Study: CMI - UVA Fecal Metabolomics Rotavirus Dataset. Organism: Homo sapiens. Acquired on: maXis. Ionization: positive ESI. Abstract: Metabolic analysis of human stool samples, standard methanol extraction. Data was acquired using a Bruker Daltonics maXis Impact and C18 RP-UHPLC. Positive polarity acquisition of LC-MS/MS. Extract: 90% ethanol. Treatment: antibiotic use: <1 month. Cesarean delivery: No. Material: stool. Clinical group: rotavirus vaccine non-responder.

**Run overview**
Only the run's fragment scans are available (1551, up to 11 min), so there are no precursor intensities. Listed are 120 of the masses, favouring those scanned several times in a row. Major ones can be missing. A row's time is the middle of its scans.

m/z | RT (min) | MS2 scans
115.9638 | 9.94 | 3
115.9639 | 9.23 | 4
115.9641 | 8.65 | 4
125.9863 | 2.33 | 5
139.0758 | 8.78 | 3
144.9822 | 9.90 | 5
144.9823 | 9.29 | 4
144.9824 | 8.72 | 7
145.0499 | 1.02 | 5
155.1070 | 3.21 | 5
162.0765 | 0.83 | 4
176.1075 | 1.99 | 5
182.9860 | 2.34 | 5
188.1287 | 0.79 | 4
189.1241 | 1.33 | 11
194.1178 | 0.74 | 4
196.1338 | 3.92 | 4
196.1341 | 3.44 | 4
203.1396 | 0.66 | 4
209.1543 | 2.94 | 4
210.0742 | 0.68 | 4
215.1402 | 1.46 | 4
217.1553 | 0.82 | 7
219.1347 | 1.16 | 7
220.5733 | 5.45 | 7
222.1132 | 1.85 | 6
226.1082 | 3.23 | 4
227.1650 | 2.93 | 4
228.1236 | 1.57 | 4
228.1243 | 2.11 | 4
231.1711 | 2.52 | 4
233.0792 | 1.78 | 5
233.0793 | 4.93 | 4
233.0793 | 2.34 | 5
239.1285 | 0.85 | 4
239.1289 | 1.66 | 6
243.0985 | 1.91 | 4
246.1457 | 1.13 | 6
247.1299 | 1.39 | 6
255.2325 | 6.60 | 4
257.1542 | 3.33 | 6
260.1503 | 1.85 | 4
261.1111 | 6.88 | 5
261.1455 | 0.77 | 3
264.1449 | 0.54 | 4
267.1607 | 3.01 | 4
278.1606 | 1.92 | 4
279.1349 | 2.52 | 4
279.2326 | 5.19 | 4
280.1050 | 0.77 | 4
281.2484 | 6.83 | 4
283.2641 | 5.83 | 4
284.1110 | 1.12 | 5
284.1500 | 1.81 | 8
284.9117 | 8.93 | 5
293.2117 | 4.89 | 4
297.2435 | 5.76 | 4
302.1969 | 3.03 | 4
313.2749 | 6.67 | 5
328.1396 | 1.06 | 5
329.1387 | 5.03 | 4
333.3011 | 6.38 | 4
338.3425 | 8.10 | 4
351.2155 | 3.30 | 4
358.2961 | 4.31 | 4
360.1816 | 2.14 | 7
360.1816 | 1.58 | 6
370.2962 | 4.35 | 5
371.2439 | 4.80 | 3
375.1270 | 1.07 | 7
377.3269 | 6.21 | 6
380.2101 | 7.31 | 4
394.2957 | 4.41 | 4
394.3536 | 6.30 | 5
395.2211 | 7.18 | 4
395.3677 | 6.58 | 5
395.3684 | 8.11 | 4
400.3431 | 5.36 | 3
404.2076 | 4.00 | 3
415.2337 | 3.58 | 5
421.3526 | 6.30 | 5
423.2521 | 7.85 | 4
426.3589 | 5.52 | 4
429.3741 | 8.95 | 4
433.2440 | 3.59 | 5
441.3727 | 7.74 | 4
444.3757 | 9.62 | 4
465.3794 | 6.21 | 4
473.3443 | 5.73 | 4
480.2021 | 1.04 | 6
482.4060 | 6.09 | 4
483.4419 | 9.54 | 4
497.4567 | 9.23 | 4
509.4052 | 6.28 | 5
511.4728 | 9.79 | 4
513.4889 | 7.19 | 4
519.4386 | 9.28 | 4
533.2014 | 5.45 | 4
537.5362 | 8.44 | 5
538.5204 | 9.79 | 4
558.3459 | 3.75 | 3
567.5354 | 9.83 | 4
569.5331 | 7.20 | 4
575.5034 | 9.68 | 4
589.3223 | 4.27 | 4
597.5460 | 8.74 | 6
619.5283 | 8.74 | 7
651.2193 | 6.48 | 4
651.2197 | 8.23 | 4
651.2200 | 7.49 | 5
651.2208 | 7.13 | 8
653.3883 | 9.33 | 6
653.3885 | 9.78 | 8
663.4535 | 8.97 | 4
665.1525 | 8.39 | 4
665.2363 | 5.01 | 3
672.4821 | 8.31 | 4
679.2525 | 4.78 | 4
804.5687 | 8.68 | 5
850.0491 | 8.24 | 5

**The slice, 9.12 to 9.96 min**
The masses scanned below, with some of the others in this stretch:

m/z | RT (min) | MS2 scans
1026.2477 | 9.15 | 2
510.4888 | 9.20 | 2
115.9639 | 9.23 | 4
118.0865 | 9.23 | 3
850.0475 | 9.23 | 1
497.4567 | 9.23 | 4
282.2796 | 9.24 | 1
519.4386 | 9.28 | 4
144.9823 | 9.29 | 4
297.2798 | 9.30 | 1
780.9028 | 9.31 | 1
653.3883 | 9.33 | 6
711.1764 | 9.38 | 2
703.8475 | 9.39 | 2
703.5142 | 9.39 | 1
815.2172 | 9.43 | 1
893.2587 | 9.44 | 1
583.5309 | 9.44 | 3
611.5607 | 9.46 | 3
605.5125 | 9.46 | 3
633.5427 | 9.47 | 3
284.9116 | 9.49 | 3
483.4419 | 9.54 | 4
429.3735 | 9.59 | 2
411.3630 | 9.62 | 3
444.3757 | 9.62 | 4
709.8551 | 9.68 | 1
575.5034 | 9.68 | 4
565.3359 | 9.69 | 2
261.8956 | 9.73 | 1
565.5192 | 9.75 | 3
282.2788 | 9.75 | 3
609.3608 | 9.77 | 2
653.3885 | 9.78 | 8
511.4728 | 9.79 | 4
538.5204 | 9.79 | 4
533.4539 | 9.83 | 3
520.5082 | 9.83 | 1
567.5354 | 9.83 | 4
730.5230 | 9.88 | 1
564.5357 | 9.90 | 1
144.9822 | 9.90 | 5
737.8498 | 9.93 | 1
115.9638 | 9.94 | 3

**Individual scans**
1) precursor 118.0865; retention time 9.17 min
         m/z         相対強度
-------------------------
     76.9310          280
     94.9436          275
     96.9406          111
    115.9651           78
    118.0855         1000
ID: Ion formula C5H12NO2+; adduct and structure open.

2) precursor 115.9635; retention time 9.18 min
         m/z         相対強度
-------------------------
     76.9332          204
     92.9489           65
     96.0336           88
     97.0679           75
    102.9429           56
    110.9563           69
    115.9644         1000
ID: Likely inorganic or metal-containing ion.

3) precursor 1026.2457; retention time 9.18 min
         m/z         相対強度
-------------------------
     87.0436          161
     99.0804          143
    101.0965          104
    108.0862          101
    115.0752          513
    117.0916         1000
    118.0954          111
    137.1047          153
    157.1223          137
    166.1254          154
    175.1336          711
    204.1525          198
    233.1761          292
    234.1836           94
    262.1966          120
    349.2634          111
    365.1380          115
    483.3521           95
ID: Low-mass fragments fit 157.1223 C9H17O2+, 117.0916 C6H13O2+, 115.0752 C6H11O2+, 101.0965 C6H13O+, 99.0804 C6H11O+, 87.0436 C4H7O2+.

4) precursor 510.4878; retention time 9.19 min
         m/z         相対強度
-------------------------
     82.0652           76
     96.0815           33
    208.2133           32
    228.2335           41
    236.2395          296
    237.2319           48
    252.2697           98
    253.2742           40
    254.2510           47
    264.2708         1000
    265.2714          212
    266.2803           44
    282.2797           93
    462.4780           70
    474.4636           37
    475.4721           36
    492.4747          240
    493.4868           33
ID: Ion formula C32H64NO3+; adduct and structure open. This scan alone may not settle the call.

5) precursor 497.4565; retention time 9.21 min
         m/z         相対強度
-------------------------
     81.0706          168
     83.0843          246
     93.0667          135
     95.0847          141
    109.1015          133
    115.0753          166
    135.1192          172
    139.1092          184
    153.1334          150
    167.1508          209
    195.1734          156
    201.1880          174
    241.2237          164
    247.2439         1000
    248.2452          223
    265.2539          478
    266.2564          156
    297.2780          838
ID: Tentative composition C31H61O4+. This scan alone may not settle the call.

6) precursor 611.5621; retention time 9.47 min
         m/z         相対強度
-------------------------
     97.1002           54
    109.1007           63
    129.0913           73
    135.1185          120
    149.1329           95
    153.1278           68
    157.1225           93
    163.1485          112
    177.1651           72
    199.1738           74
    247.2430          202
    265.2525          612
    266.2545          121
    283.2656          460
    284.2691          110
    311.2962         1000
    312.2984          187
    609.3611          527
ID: Tentative composition C38H75O5+. This ion alone may not settle the call.

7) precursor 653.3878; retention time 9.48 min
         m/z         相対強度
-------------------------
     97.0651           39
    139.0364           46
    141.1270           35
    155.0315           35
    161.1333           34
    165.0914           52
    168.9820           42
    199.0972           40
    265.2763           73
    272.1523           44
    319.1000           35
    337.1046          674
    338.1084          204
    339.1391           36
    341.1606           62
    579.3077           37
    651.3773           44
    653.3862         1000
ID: Tentative composition C35H57O11+. This scan alone may not settle the call.

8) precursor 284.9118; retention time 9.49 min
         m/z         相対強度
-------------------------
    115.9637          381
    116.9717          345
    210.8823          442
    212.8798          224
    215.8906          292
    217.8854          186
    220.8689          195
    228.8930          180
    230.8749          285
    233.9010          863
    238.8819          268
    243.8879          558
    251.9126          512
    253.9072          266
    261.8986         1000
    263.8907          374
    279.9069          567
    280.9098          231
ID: Likely inorganic or metal-containing ion.

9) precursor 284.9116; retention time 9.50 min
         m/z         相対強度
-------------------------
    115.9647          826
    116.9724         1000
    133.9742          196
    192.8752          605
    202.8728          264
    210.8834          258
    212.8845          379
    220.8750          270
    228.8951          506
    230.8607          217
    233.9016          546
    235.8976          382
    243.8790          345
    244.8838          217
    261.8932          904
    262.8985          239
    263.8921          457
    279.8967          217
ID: Likely inorganic or metal-containing ion.

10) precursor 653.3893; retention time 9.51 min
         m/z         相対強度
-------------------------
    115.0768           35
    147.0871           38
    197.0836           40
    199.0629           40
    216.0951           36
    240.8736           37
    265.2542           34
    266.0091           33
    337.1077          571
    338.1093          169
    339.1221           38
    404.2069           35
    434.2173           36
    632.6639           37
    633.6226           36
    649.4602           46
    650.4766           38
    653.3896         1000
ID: Tentative composition C35H57O11+. This scan alone may not settle the call.
Fragment ions:
  653.3896 C35H57O11+ precursor
  339.1221 C20H19O5+
  337.1077 C20H17O5+

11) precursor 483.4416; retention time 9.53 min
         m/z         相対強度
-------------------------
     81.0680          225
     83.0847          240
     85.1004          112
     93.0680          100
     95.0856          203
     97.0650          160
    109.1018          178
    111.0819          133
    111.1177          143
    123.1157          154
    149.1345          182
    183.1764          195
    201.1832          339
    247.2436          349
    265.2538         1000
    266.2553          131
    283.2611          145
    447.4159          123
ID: Tentative composition C30H59O4+. This scan alone may not settle the call.

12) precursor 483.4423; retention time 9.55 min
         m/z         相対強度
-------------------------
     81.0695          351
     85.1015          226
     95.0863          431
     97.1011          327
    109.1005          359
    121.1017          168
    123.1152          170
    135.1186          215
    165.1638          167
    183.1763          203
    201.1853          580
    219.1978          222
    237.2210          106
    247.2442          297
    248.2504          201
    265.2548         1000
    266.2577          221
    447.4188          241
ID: C30H59O4+; most likely C30H58O4 as [M+H]+. No structure assigned.
Structure candidates for C30H58O4 [M+H]+, most likely first:
  10-dodecanoyloxyoctadecanoic acid, CCCCCCCCCCCC(=O)OC(CCCCCCCC)CCCCCCCCC(=O)O 0.16
  12-dodecanoyloxyoctadecanoic acid, CCCCCCCCCCCC(=O)OC(CCCCCC)CCCCCCCCCCC(=O)O 0.08
  11-dodecanoyloxyoctadecanoic acid, CCCCCCCCCCCC(=O)OC(CCCCCCC)CCCCCCCCCC(=O)O 0.04
  FAHFA 30:0, CCCCCCCCCCCC(=O)OC(CCCCCCCCC)CCCCCCCC(=O)O 0.04
  13-dodecanoyloxyoctadecanoic acid, CCCCCCCCCCCC(=O)OC(CCCCC)CCCCCCCCCCCC(=O)O 0.03
  not listed 0.65
Fragment ions:
  447.4188 C30H55O2+ (loss of 2 H2O)
  237.2210 C16H29O+
  201.1853 C12H25O2+
  165.1638 C12H21+
  121.1017 C9H13+
  109.1005 C8H13+
  97.1011 C7H13+
  95.0863 C7H11+
  85.1015 C6H13+
  81.0695 C6H9+

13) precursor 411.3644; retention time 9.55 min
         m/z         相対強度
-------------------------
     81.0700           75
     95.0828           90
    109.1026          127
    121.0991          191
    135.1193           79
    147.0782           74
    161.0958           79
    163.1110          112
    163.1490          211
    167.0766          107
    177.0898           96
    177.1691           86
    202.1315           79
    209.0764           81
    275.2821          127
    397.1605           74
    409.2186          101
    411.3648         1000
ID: Low-mass fragments fit 81.0700 C6H9+.

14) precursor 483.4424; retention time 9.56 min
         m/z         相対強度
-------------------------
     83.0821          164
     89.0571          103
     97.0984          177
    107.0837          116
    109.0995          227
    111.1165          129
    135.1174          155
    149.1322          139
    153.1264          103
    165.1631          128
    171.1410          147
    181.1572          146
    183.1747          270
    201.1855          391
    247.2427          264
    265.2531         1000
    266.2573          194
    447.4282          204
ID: C30H59O4+; most likely C30H58O4 as [M+H]+. No structure assigned. This scan alone may not settle the call.
Structure candidates for C30H58O4 [M+H]+, most likely first:
  4-dodecanoyloxyoctadecanoic acid, CCCCCCCCCCCCCCC(CCC(=O)O)OC(=O)CCCCCCCCCCC 0.15
  5-dodecanoyloxyoctadecanoic acid, CCCCCCCCCCCCCC(CCCC(=O)O)OC(=O)CCCCCCCCCCC 0.08
  FAHFA 30:0, CCCCCCCCCCCC(=O)OC(CCCCCCCCC)CCCCCCCC(=O)O 0.06
  8-dodecanoyloxyoctadecanoic acid, CCCCCCCCCCCC(=O)OC(CCCCCCCCCC)CCCCCCC(=O)O 0.04
  10-dodecanoyloxyoctadecanoic acid, CCCCCCCCCCCC(=O)OC(CCCCCCCC)CCCCCCCCC(=O)O 0.03
  not listed 0.64
Fragment ions:
  265.2531 C18H33O+
  247.2427 C18H31+
  201.1855 C12H25O2+
  183.1747 C12H23O+
  165.1631 C12H21+
  149.1322 C11H17+
  135.1174 C10H15+
  111.1165 C8H15+

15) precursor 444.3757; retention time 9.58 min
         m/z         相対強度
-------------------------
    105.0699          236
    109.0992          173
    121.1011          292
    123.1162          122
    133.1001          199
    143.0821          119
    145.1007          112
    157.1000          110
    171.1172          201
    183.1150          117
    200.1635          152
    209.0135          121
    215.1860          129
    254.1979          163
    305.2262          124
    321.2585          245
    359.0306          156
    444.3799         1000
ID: Low-mass fragments fit 171.1172 C13H15+, 145.1007 C11H13+, 143.0821 C6H11N2O2+, 121.1011 C9H13+, 105.0699 C8H9+.

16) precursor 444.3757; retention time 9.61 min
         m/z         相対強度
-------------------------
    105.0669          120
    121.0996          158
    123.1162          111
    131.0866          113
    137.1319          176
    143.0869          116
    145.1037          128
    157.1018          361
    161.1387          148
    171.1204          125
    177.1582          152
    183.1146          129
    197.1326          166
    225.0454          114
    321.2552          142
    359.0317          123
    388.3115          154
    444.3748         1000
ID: Mass differences fit C4H8 to 388.3115. Low-mass fragments fit 157.1018 C12H13+, 137.1319 C10H17+, 123.1162 C9H15+.

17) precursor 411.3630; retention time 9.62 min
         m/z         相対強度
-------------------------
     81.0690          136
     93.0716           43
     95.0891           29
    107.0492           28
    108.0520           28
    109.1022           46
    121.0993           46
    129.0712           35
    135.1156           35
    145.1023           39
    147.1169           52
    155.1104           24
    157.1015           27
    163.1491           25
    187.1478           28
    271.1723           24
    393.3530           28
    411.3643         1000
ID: Tentative composition C29H47O+.

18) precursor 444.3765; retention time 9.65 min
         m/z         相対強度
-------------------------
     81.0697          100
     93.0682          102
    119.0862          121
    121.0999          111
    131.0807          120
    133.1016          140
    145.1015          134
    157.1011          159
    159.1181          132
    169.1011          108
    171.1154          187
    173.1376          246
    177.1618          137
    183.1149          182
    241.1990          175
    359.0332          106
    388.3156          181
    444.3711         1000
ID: Low-mass fragments fit 169.1011 C13H13+, 157.1011 C12H13+, 145.1015 C11H13+, 133.1016 C10H13+, 119.0862 C9H11+, 81.0697 C6H9+.

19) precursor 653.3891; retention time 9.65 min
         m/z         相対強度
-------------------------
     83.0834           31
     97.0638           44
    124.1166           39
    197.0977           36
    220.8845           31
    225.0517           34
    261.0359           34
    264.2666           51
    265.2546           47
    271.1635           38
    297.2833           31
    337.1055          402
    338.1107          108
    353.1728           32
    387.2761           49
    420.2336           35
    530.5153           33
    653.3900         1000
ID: Tentative composition C35H57O11+. This scan alone may not settle the call.

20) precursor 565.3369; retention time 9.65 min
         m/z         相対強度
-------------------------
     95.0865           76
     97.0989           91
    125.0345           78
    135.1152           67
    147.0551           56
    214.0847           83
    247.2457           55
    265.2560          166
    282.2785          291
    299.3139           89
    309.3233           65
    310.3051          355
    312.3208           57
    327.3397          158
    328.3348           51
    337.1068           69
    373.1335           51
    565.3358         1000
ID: Low-mass fragments fit 125.0345 C5H5N2O2+.

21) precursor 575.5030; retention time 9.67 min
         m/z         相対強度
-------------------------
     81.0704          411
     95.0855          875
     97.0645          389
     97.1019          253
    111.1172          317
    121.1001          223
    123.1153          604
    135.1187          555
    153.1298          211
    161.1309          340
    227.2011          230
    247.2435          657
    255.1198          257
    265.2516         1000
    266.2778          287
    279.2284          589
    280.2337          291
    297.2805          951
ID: Tentative composition C37H67O4+. This scan alone may not settle the call.

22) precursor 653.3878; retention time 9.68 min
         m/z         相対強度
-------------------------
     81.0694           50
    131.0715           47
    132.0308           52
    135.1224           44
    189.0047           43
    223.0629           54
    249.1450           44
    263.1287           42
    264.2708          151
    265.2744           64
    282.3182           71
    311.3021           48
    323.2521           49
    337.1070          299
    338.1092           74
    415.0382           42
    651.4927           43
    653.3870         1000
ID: Low-mass fragments fit 81.0694 C6H9+.

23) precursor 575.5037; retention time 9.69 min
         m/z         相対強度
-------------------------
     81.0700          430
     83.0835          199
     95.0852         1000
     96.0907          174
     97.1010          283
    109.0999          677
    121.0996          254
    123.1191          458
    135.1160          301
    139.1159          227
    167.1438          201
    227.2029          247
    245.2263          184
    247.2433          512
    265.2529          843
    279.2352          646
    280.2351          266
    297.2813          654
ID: Tentative composition C37H67O4+.

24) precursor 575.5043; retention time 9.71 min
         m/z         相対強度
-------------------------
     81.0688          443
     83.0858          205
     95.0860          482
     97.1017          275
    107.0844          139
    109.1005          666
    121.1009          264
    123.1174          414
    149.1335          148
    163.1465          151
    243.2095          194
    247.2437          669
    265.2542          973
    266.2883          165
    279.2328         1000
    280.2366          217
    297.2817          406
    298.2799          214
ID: Tentative composition C37H67O4+.

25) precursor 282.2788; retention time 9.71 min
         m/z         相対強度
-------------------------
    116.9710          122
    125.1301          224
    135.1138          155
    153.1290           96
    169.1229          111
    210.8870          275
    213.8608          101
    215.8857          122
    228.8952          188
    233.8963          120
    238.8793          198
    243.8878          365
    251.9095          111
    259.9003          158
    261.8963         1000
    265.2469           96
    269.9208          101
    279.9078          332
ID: Unknown.

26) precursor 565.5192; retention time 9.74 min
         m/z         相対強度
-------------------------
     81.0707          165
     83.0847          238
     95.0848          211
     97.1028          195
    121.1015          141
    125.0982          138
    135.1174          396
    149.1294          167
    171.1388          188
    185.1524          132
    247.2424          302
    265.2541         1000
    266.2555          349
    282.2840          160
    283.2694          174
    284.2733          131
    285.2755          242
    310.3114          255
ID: Ion formula C36H69O4+; adduct and structure open.

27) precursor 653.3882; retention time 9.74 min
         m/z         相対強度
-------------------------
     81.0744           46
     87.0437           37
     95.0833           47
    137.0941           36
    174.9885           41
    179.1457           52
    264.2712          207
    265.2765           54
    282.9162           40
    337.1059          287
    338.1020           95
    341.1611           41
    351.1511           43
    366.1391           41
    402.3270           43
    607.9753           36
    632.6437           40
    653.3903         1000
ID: Low-mass fragments fit 87.0437 C4H7O2+.

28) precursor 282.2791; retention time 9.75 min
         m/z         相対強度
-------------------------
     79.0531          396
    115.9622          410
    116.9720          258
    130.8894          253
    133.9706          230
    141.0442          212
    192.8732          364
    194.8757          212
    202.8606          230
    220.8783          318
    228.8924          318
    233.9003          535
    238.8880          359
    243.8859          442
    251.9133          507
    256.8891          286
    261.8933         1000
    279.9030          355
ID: Not annotated.

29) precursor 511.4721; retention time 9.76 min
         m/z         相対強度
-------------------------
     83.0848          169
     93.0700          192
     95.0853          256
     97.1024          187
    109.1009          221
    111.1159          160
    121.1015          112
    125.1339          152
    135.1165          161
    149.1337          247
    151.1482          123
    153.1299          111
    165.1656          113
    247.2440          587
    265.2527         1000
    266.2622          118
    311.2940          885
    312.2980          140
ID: Ion formula C32H63O4+; adduct and structure open.
Fragment ions:
  311.2940 C20H39O2+
  265.2527 C18H33O+
  151.1482 C11H19+
  135.1165 C10H15+
  121.1015 C9H13+
  111.1159 C8H15+
  109.1009 C8H13+
  95.0853 C7H11+
  93.0700 C7H9+
  83.0848 C6H11+

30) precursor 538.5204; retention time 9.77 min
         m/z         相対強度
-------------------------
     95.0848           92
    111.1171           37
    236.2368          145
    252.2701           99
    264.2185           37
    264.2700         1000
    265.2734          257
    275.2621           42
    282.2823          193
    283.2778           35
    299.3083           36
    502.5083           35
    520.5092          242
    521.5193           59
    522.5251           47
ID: Probably Cer 34:1;O2, C34H67NO3, as [M+H]+.

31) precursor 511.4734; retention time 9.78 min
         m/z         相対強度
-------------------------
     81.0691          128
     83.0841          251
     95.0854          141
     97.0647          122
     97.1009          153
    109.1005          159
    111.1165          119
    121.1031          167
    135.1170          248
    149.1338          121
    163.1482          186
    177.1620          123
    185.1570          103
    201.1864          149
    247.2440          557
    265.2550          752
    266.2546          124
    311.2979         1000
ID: Tentative composition C32H63O4+. This scan alone may not settle the call.

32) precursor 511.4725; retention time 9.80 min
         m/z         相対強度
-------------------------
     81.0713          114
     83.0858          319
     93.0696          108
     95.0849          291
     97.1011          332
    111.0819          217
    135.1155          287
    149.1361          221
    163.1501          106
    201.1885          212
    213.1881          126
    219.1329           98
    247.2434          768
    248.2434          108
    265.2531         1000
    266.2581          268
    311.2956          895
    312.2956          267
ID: Tentative composition C32H63O4+. This scan alone may not settle the call.
Fragment ions:
  311.2956 C20H39O2+
  265.2531 C18H33O+
  97.1011 C7H13+
  95.0849 C7H11+
  93.0696 C7H9+
  83.0858 C6H11+

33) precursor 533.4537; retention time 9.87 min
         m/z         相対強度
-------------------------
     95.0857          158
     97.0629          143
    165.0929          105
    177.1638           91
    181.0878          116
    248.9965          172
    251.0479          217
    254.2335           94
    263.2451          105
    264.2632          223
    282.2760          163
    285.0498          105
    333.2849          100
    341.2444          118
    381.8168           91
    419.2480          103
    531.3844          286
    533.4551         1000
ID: Tentative composition C29H61N2O6+. This scan alone may not settle the call.

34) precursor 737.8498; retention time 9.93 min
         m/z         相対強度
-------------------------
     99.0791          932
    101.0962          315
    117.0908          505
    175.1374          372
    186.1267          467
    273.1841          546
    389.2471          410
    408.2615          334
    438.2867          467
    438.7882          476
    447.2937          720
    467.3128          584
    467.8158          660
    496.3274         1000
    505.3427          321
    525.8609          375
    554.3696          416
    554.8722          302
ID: Low-mass fragments fit 117.0908 C6H13O2+, 101.0962 C6H13O+.

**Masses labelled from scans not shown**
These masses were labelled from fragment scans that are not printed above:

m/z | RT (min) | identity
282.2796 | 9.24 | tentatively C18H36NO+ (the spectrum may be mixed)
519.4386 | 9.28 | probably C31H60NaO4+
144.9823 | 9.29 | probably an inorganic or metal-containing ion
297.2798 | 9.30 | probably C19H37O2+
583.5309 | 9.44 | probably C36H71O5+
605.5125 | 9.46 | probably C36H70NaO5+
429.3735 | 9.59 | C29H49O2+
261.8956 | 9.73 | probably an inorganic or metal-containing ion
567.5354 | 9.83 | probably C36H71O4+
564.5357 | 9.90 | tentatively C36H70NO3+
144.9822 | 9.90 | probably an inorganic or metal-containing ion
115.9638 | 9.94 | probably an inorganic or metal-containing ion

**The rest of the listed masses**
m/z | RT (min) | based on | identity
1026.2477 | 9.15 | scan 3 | unknown
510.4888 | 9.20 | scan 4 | probably C32H64NO3+
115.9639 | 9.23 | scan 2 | probably an inorganic or metal-containing ion
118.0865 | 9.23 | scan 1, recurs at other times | probably C5H12NO2+ (perhaps background, or a peak's tail)
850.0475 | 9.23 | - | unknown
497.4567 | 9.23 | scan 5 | tentatively C31H61O4+
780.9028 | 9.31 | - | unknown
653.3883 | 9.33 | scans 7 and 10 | tentatively C35H57O11+
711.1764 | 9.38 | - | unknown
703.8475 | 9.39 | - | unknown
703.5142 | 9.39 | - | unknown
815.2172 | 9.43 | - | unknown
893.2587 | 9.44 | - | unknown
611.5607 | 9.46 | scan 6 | tentatively C38H75O5+
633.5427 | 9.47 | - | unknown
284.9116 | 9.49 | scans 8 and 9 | probably an inorganic or metal-containing ion
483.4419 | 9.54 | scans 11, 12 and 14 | probably C30H58O4 [M+H]+
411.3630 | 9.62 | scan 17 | tentatively C29H47O+
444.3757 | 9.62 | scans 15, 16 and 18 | unknown
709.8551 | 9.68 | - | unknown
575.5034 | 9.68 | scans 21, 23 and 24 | tentatively C37H67O4+
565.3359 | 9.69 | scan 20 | unknown
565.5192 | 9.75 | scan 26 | probably C36H69O4+
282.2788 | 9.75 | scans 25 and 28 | unknown
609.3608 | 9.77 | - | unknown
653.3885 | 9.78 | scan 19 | tentatively C35H57O11+
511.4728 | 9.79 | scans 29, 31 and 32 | C32H63O4+
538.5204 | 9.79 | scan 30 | likely Cer 34:1;O2, C34H67NO3 [M+H]+
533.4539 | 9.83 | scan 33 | tentatively C29H61N2O6+
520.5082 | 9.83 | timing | probably [M+H-H2O]+ of the molecule that gives 538.5204 (likely Cer 34:1;O2)
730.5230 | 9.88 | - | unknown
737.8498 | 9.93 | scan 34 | unknown

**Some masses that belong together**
- At 9.79 min, 2 masses probably come from one molecule, likely Cer 34:1;O2 (C34H67NO3): 538.5204 [M+H]+ and 520.5082 [M+H-H2O]+.